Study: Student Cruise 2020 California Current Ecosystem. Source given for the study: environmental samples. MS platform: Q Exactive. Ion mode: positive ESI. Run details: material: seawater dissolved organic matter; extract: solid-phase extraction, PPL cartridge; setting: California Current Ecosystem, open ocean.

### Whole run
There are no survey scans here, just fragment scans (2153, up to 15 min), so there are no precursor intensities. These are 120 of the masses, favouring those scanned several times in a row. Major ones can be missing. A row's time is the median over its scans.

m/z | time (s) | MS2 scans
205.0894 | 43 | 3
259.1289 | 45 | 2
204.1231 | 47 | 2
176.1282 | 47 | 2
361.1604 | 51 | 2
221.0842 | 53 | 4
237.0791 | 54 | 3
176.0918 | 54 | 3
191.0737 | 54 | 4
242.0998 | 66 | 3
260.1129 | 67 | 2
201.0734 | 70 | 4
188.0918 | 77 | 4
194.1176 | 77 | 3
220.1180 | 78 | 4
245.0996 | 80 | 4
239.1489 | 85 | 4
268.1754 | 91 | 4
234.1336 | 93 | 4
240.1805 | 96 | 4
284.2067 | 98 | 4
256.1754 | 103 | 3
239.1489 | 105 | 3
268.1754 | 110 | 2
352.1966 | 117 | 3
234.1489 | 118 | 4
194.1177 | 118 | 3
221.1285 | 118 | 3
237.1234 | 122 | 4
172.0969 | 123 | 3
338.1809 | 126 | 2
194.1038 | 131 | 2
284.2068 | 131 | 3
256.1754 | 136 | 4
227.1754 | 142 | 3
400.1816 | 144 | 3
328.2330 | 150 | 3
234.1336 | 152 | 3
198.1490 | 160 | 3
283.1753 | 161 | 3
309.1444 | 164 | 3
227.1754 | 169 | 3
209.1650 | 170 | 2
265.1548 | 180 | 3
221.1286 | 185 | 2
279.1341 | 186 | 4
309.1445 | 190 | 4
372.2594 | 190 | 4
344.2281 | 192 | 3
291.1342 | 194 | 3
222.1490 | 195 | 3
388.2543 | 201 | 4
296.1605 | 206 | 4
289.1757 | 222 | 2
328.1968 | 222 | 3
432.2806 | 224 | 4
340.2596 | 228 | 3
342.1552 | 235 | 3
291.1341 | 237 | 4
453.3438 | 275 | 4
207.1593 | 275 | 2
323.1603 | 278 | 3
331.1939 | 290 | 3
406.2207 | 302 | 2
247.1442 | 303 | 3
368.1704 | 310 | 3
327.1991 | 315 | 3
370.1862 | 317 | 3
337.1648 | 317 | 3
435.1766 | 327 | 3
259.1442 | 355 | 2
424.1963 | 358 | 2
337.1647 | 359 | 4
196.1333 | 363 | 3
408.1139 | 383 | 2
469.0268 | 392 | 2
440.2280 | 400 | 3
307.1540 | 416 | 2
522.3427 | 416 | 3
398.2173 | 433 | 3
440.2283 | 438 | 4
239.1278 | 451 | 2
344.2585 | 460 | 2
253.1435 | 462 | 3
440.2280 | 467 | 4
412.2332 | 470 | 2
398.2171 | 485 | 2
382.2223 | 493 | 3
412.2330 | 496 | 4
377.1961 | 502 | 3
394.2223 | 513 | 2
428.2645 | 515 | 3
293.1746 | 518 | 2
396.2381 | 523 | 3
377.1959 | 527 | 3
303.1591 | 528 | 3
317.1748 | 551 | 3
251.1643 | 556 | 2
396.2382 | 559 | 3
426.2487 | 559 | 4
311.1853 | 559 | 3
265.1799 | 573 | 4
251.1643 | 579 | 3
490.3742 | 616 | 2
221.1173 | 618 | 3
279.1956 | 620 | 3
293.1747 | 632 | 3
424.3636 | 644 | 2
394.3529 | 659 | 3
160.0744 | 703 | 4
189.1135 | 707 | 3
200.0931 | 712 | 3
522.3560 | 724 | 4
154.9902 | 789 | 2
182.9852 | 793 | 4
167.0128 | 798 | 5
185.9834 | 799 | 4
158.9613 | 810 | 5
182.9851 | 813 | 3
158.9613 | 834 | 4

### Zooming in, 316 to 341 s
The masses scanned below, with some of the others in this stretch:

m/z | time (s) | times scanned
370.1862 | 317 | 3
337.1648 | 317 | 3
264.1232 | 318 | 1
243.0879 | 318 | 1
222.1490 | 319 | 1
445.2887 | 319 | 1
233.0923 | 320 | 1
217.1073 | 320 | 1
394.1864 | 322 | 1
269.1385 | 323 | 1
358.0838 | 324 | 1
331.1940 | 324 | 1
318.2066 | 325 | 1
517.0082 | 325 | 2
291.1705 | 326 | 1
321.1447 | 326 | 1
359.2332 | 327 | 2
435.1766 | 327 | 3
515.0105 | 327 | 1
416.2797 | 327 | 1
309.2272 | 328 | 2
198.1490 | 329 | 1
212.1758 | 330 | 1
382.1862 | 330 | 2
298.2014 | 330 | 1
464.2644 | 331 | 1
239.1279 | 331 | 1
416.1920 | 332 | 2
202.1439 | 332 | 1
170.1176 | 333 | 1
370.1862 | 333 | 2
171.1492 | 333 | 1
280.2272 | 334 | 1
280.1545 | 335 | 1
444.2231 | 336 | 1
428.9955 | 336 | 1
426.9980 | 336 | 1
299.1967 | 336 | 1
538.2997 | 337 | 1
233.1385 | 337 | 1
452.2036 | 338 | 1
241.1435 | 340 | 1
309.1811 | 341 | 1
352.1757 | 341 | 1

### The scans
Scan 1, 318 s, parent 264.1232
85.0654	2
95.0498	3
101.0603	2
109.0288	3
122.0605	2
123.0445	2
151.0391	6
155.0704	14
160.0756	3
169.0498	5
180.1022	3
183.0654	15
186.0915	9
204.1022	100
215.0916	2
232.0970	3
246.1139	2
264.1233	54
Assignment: Composition C14H18NO4+; not identified further.
Fragment ions: m/z 151.0391 C8H7O3+; m/z 155.0704 C8H11O3+; m/z 169.0498 C8H9O4+ (loss of C6H9N); m/z 183.0654 C9H11O4+ (loss of C5H7N); m/z 186.0915 C12H12NO+ (loss of C2H6O3); m/z 204.1022 C12H14NO2+ (loss of C2H4O2); m/z 264.1233 precursor

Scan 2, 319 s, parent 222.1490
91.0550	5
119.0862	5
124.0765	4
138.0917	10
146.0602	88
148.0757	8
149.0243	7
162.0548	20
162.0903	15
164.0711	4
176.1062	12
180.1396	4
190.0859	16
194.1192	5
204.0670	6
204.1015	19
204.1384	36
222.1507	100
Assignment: Ion formula probably C13H20NO2+.

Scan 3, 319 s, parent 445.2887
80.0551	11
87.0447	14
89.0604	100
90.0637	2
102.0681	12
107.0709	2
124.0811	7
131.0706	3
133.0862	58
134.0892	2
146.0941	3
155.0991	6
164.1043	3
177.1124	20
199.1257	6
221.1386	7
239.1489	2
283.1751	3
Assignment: Low-mass fragments fit 89.0604 C4H9O2+, 87.0447 C4H7O2+.

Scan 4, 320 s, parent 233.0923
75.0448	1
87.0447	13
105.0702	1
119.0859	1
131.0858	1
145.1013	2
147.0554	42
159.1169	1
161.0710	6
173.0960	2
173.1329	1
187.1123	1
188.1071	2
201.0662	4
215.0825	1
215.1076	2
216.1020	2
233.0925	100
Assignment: Ion C12H13N2O3+, likely [M+H]+ of C12H12N2O3; structure open.
Ranked candidates for C12H12N2O3 [M+H]+: methyl 3-(4-oxoquinazolin-3-yl)propanoate, COC(=O)CCn1cnc2ccccc2c1=O: 23%; not listed: 77%
Fragment ions: m/z 87.0447 C4H7O2+; m/z 147.0554 C8H7N2O+ (loss of C4H6O2); m/z 161.0710 C9H9N2O+ (loss of C3H4O2); m/z 201.0662 C11H9N2O2+ (loss of CH4O); m/z 233.0925 precursor

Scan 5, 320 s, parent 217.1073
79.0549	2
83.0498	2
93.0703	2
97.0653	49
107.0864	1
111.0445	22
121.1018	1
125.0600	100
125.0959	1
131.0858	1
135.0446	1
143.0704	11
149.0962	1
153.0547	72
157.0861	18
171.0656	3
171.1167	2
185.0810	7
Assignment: Ion C10H17O5+, likely [M+H]+ of C10H16O5; structure open.
Ranked candidates for C10H16O5 [M+H]+: dimethyl 4-oxooctanedioate, COC(=O)CCCC(=O)CCC(=O)OC: 6%; dimethyl 3-acetylhexanedioate, COC(=O)CCC(CC(=O)OC)C(C)=O: 4%; not listed: 90%
Fragment ions: m/z 97.0653 C6H9O+; m/z 111.0445 C6H7O2+; m/z 125.0600 C7H9O2+ (loss of C3H8O3); m/z 143.0704 C7H11O3+ (loss of C3H6O2); m/z 153.0547 C8H9O3+; m/z 157.0861 C8H13O3+ (loss of C2H4O2); m/z 185.0810 C9H13O4+ (loss of CH4O)

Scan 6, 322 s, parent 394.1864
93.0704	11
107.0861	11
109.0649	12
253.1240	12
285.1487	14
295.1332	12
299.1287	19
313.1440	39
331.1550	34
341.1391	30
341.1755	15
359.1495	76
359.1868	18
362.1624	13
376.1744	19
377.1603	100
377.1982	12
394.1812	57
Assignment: Composition C20H28NO7+; not identified further.
Fragment ions: m/z 93.0704 C7H9+; m/z 107.0861 C8H11+; m/z 109.0649 C7H9O+; m/z 253.1240 C17H17O2+; m/z 285.1487 C18H21O3+; m/z 295.1332 C19H19O3+; m/z 299.1287 C18H19O4+; m/z 313.1440 C19H21O4+; m/z 331.1550 C19H23O5+ (loss of CH5NO2); m/z 341.1391 C20H21O5+ (loss of 2 H2O + NH3); m/z 359.1495 C20H23O6+ (loss of H2O + NH3); m/z 377.1603 C20H25O7+ (loss of NH3)

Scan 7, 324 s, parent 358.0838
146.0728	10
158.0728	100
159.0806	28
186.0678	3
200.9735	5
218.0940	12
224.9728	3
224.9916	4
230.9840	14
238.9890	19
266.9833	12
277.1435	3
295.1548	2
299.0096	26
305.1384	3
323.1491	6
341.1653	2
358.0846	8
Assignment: Probably not a sample metabolite as such: calcium adduct ion, CaC10H24NO8S+.

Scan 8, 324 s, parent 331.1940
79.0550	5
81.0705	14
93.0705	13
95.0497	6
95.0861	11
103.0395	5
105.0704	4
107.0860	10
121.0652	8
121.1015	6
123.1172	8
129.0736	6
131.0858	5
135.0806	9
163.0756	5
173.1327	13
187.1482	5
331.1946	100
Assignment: C17H31O4S+ fits the precursor's mass; [M+H]+ of C17H30O4S. Structure not assigned.
Fragment ions: m/z 79.0550 C6H7+; m/z 81.0705 C6H9+; m/z 93.0705 C7H9+; m/z 95.0497 C6H7O+; m/z 95.0861 C7H11+; m/z 103.0395 C4H7O3+; m/z 105.0704 C8H9+; m/z 107.0860 C8H11+; m/z 121.0652 C8H9O+; m/z 123.1172 C9H15+; m/z 129.0736 C7H13S+; m/z 131.0858 C10H11+; m/z 135.0806 C9H11O+; m/z 163.0756 C10H11O2+; m/z 173.1327 C13H17+; m/z 187.1482 C14H19+; m/z 331.1946 precursor

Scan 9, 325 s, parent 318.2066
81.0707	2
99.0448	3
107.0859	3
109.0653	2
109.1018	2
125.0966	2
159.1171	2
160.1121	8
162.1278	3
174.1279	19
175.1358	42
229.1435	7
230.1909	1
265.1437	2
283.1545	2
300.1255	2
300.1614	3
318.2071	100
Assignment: Composition C19H28NO3+; not identified further.
Fragment ions: m/z 99.0448 C5H7O2+; m/z 107.0859 C8H11+; m/z 160.1121 C11H14N+; m/z 162.1278 C11H16N+; m/z 174.1279 C12H16N+; m/z 175.1358 C12H17N+•; m/z 318.2071 precursor

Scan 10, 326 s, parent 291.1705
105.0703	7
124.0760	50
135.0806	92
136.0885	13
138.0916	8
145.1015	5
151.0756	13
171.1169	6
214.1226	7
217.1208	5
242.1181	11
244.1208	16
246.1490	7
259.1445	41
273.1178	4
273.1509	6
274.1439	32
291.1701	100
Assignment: Ion formula probably C16H23N2O3+.
Fragment ions: m/z 105.0703 C8H9+; m/z 124.0760 C7H10NO+; m/z 135.0806 C9H11O+; m/z 136.0885 C9H12O+•; m/z 138.0916 C8H12NO+; m/z 151.0756 C9H11O2+; m/z 171.1169 C13H15+; m/z 214.1226 C14H16NO+ (loss of C2H7NO2); m/z 242.1181 C15H16NO2+; m/z 244.1208 C14H16N2O2+•; m/z 246.1490 C15H20NO2+ (loss of CH3NO); m/z 259.1445 C15H19N2O2+ (loss of CH4O); m/z 274.1439 C16H20NO3+ (loss of NH3); m/z 291.1701 precursor

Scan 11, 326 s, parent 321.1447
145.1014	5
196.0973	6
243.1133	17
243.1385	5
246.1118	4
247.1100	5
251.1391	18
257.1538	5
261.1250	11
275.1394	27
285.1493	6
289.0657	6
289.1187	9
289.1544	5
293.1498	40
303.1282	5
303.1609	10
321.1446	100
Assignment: Composition C16H21N2O5+; not identified further.
Fragment ions: m/z 196.0973 C10H14NO3+; m/z 243.1133 C14H15N2O2+ (loss of C2H6O3); m/z 251.1391 C13H19N2O3+ (loss of C3H2O2); m/z 261.1250 C14H17N2O3+ (loss of C2H4O2); m/z 275.1394 C15H19N2O3+ (loss of CH2O2); m/z 289.1187 C15H17N2O4+ (loss of CH4O); m/z 293.1498 C15H21N2O4+ (loss of CO); m/z 321.1446 precursor

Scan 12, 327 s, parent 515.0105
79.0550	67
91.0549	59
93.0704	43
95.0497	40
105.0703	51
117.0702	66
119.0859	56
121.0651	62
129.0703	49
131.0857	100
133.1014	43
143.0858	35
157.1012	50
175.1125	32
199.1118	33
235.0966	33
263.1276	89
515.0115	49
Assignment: Low-mass fragments fit 143.0858 C11H11+, 131.0857 C10H11+, 129.0703 C10H9+, 121.0651 C8H9O+, 119.0859 C9H11+, 117.0702 C9H9+, 105.0703 C8H9+, 95.0497 C6H7O+, 93.0704 C7H9+, 91.0549 C7H7+, 79.0550 C6H7+.

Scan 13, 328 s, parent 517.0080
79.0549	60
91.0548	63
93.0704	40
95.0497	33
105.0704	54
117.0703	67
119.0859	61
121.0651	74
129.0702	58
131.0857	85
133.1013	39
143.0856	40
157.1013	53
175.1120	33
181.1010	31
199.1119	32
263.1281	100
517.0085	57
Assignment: Low-mass fragments fit 157.1013 C12H13+, 131.0857 C10H11+, 129.0702 C10H9+, 121.0651 C8H9O+, 119.0859 C9H11+, 117.0703 C9H9+, 105.0704 C8H9+, 95.0497 C6H7O+, 93.0704 C7H9+, 91.0548 C7H7+, 79.0549 C6H7+.

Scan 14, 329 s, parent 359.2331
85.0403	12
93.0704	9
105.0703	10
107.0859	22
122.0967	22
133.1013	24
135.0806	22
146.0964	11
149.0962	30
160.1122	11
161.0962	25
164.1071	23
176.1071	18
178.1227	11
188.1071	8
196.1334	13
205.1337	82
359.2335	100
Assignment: Composition C21H31N2O3+; not identified further.
Fragment ions: m/z 85.0403 C3H5N2O+; m/z 93.0704 C7H9+; m/z 105.0703 C8H9+; m/z 107.0859 C8H11+; m/z 122.0967 C8H12N+; m/z 135.0806 C9H11O+; m/z 146.0964 C10H12N+; m/z 149.0962 C10H13O+; m/z 160.1122 C11H14N+; m/z 161.0962 C11H13O+; m/z 164.1071 C10H14NO+; m/z 176.1071 C11H14NO+; m/z 178.1227 C11H16NO+; m/z 188.1071 C12H14NO+; m/z 196.1334 C11H18NO2+; m/z 205.1337 C12H17N2O+; m/z 359.2335 precursor

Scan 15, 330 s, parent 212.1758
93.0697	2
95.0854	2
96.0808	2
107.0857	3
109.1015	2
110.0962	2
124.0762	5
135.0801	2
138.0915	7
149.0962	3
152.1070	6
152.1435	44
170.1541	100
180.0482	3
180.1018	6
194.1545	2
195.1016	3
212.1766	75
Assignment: Ion C11H22N3O+, likely [M+H]+ of C11H21N3O; structure open.
Fragment ions: m/z 124.0762 C7H10NO+ (loss of C4H12N2); m/z 138.0915 C8H12NO+ (loss of C3H10N2); m/z 152.1070 C9H14NO+ (loss of C2H8N2); m/z 152.1435 C10H18N+ (loss of CH4N2O); m/z 170.1541 C10H20NO+ (loss of CH2N2); m/z 212.1766 precursor

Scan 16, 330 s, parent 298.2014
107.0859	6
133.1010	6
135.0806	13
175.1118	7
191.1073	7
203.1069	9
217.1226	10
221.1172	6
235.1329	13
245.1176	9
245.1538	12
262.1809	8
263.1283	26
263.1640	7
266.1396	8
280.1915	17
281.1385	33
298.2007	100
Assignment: Ion formula probably C16H28NO4+.
Fragment ions: m/z 107.0859 C8H11+; m/z 135.0806 C9H11O+; m/z 203.1069 C13H15O2+; m/z 217.1226 C14H17O2+; m/z 221.1172 C13H17O3+; m/z 235.1329 C14H19O3+; m/z 245.1538 C16H21O2+ (loss of 2 H2O + NH3); m/z 262.1809 C16H24NO2+ (loss of 2 H2O); m/z 280.1915 C16H26NO3+ (loss of H2O); m/z 298.2007 precursor

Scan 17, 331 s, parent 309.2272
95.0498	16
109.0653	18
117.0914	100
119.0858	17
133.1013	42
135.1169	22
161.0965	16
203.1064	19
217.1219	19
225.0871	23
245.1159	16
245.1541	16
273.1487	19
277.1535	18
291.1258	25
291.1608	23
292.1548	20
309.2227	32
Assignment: Ion C15H33O6+, likely [M+H]+ of C15H32O6; structure open. A better scan would help confirm this.
Ranked candidates for C15H32O6 [M+H]+: 1-[2,2-bis(2-hydroxypropoxymethyl)butoxy]propan-2-ol, CCC(COCC(C)O)(COCC(C)O)COCC(C)O: 7%; 3-[2,2-bis(3-hydroxypropoxymethyl)butoxy]propan-1-ol, CCC(COCCCO)(COCCCO)COCCCO: 6%; not listed: 87%
Fragment ions: m/z 95.0498 C6H7O+; m/z 109.0653 C7H9O+; m/z 117.0914 C6H13O2+; m/z 119.0858 C9H11+; m/z 135.1169 C10H15+; m/z 161.0965 C11H13O+

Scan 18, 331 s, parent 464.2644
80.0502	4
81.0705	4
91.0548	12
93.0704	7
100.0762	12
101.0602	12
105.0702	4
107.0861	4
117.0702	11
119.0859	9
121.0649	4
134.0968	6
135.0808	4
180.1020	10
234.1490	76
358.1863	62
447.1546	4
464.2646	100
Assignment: Composition C25H38NO7+; not identified further.
Fragment ions: m/z 80.0502 C5H6N+; m/z 81.0705 C6H9+; m/z 91.0548 C7H7+; m/z 93.0704 C7H9+; m/z 100.0762 C5H10NO+; m/z 101.0602 C5H9O2+; m/z 105.0702 C8H9+; m/z 107.0861 C8H11+; m/z 117.0702 C9H9+; m/z 119.0859 C9H11+; m/z 121.0649 C8H9O+; m/z 134.0968 C9H12N+; m/z 135.0808 C9H11O+; m/z 180.1020 C10H14NO2+; m/z 234.1490 C14H20NO2+; m/z 358.1863 C17H28NO7+; m/z 464.2646 precursor

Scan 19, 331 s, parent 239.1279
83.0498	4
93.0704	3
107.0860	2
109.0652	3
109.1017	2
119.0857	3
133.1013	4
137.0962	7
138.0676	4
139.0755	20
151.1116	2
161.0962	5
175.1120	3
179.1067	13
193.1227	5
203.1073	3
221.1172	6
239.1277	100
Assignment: Ion C13H19O4+, likely [M+H]+ of C13H18O4; structure open.
Fragment ions: m/z 83.0498 C5H7O+; m/z 93.0704 C7H9+; m/z 107.0860 C8H11+; m/z 109.0652 C7H9O+; m/z 109.1017 C8H13+; m/z 119.0857 C9H11+; m/z 137.0962 C9H13O+; m/z 138.0676 C8H10O2+•; m/z 139.0755 C8H11O2+; m/z 151.1116 C10H15O+ (loss of C3H4O3); m/z 161.0962 C11H13O+ (loss of C2H6O3); m/z 175.1120 C12H15O+ (loss of CH2O2 + H2O); m/z 179.1067 C11H15O2+ (loss of C2H4O2); m/z 193.1227 C12H17O2+ (loss of CH2O2); m/z 203.1073 C13H15O2+ (loss of 2 H2O); m/z 221.1172 C13H17O3+ (loss of H2O); m/z 239.1277 precursor

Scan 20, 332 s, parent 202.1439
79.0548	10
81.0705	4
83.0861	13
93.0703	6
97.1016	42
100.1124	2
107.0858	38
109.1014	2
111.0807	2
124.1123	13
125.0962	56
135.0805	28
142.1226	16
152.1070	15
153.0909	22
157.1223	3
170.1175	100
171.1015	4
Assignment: Ion C10H20NO3+, likely [M+H]+ of C10H19NO3; structure open. Class: Fatty Acyls.
Ranked candidates for C10H19NO3 [M+H]+: methyl 9-amino-9-oxononanoate, COC(=O)CCCCCCCC(N)=O: 42%; 10-amino-10-oxodecanoic acid, NC(=O)CCCCCCCCC(=O)O: 3%; 8-amino-3,6-dimethyl-8-oxooctanoic acid, CC(CCC(C)CC(=O)O)CC(N)=O: 3%; not listed: 52%
Fragment ions: m/z 79.0548 C6H7+; m/z 83.0861 C6H11+; m/z 93.0703 C7H9+; m/z 97.1016 C7H13+; m/z 107.0858 C8H11+; m/z 124.1123 C8H14N+ (loss of C2H6O3); m/z 125.0962 C8H13O+ (loss of C2H7NO2); m/z 135.0805 C9H11O+; m/z 142.1226 C8H16NO+ (loss of C2H4O2); m/z 152.1070 C9H14NO+; m/z 153.0909 C9H13O2+; m/z 170.1175 C9H16NO2+ (loss of CH4O)

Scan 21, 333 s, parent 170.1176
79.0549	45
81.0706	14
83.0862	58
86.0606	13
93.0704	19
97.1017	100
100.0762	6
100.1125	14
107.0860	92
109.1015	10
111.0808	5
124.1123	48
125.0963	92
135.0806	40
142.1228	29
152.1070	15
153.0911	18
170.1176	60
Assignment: Composition C9H16NO2+; not identified further. May be an in-source fragment.
Fragment ions: m/z 79.0549 C6H7+ (loss of C3H9NO2); m/z 81.0706 C6H9+ (loss of C3H7NO2); m/z 83.0862 C6H11+ (loss of C3H5NO2); m/z 86.0606 C4H8NO+ (loss of C5H8O); m/z 93.0704 C7H9+ (loss of C2H7NO2); m/z 97.1017 C7H13+ (loss of C2H3NO2); m/z 100.0762 C5H10NO+ (loss of C4H6O); m/z 100.1125 C6H14N+ (loss of C3H2O2); m/z 107.0860 C8H11+ (loss of CH5NO2); m/z 109.1015 C8H13+ (loss of CH3NO2); m/z 111.0808 C7H11O+ (loss of C2H5NO); m/z 124.1123 C8H14N+ (loss of CH2O2); m/z 125.0963 C8H13O+ (loss of CH3NO); m/z 135.0806 C9H11O+ (loss of H2O + NH3); m/z 142.1228 C8H16NO+ (loss of CO); m/z 152.1070 C9H14NO+ (loss of H2O); m/z 153.0911 C9H13O2+ (loss of NH3); m/z 170.1176 precursor

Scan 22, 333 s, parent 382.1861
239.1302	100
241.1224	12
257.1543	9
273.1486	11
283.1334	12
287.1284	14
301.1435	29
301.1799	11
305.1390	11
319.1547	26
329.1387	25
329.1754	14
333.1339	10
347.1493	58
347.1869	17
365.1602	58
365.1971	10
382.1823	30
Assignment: Ion C19H28NO7+, likely [M+NH4]+ of C19H24O7; structure open.
Fragment ions: m/z 241.1224 C16H17O2+; m/z 257.1543 C17H21O2+; m/z 273.1486 C17H21O3+; m/z 283.1334 C18H19O3+; m/z 287.1284 C17H19O4+; m/z 301.1435 C18H21O4+; m/z 305.1390 C17H21O5+ (loss of C2H7NO2); m/z 319.1547 C18H23O5+ (loss of CH5NO2); m/z 329.1387 C19H21O5+ (loss of 2 H2O + NH3); m/z 333.1339 C18H21O6+; m/z 347.1493 C19H23O6+ (loss of H2O + NH3); m/z 365.1602 C19H25O7+ (loss of NH3)

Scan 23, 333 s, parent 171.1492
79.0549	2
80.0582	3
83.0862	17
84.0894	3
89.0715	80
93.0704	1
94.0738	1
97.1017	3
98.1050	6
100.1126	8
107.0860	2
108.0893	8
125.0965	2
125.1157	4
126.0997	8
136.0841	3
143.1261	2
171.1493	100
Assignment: Ion C9H19N2O+, likely [M+H]+ of C9H18N2O; structure open.
Ranked candidates for C9H18N2O [M+H]+: 2-amino-N-cyclohexylpropanamide, CC(N)C(=O)NC1CCCCC1: 7%; 2-(methylamino)-N-(1-methylcyclopentyl)acetamide, CNCC(=O)NC1(C)CCCC1: 4%; 1-Cyclohexyl-3-ethylurea, CCNC(=O)NC1CCCCC1: 4%; not listed: 85%
Fragment ions: m/z 83.0862 C6H11+ (loss of C3H8N2O); m/z 89.0715 C3H9N2O+ (loss of C6H10); m/z 100.1126 C6H14N+ (loss of C3H5NO); m/z 171.1493 precursor

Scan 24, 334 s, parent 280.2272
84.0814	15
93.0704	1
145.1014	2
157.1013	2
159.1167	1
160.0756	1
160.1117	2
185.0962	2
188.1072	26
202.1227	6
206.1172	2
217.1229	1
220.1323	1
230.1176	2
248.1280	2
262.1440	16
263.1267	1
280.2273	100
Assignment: Low-mass fragments fit 84.0814 C5H10N+.

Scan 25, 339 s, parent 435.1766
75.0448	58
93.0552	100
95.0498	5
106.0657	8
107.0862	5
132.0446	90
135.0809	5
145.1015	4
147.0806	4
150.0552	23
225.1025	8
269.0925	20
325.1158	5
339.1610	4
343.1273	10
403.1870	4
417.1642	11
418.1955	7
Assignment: Ion C21H27N2O8+, likely [M+H]+ of C21H26N2O8; structure open. Class: Benzene and substituted derivatives.
Ranked candidates for C21H26N2O8 [M+H]+: O=C(Nc1ccc(Cc2ccc(NC(=O)OCC(O)CO)cc2)cc1)OCC(O)CO (in silico): 20%; O=C(Nc1ccc(Cc2ccc(NC(=O)OC(CO)CO)cc2)cc1)OC(CO)CO: 3%; not listed: 77%
Fragment ions: m/z 75.0448 C3H7O2+; m/z 93.0552 C3H9O3+; m/z 95.0498 C6H7O+; m/z 106.0657 C7H8N+; m/z 107.0862 C8H11+; m/z 132.0446 C8H6NO+; m/z 135.0809 C9H11O+; m/z 147.0806 C10H11O+; m/z 150.0552 C8H8NO2+; m/z 225.1025 C14H13N2O+; m/z 269.0925 C15H13N2O3+

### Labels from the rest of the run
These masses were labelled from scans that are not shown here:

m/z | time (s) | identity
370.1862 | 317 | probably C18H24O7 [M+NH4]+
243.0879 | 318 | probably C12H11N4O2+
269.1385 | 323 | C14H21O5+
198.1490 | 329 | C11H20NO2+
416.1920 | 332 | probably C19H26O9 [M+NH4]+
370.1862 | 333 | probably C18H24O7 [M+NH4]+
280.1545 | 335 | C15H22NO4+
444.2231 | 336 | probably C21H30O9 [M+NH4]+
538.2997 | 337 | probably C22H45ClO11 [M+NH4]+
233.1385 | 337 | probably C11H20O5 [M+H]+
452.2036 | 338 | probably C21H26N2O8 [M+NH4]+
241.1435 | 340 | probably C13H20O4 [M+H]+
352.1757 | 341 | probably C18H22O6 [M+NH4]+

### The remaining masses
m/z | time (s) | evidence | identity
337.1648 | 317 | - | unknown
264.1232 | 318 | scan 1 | C14H18NO4+
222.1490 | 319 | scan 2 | tentatively C13H20NO2+
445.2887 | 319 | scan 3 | unknown
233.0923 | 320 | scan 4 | probably C12H12N2O3 [M+H]+
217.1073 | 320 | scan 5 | probably C10H16O5 [M+H]+
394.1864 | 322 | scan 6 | C20H28NO7+
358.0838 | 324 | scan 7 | probably a calcium adduct ion
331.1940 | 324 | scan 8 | probably C17H30O4S [M+H]+
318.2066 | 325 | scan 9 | C19H28NO3+
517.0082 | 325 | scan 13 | unknown
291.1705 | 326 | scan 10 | tentatively C16H23N2O3+
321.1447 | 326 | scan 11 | C16H21N2O5+
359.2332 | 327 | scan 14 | C21H31N2O3+
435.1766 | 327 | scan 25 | probably C21H26N2O8 [M+H]+
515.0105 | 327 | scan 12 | unknown
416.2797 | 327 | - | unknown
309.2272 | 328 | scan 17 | probably C15H32O6 [M+H]+
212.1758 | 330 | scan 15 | probably C11H21N3O [M+H]+
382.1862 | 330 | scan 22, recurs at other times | probably C19H24O7 [M+NH4]+ (perhaps background, or a peak's tail)
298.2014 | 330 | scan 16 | tentatively C16H28NO4+
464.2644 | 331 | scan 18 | C25H38NO7+
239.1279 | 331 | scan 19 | probably C13H18O4 [M+H]+
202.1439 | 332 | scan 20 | probably C10H19NO3 [M+H]+
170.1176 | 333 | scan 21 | C9H16NO2+
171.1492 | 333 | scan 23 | probably C9H18N2O [M+H]+
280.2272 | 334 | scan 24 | unknown
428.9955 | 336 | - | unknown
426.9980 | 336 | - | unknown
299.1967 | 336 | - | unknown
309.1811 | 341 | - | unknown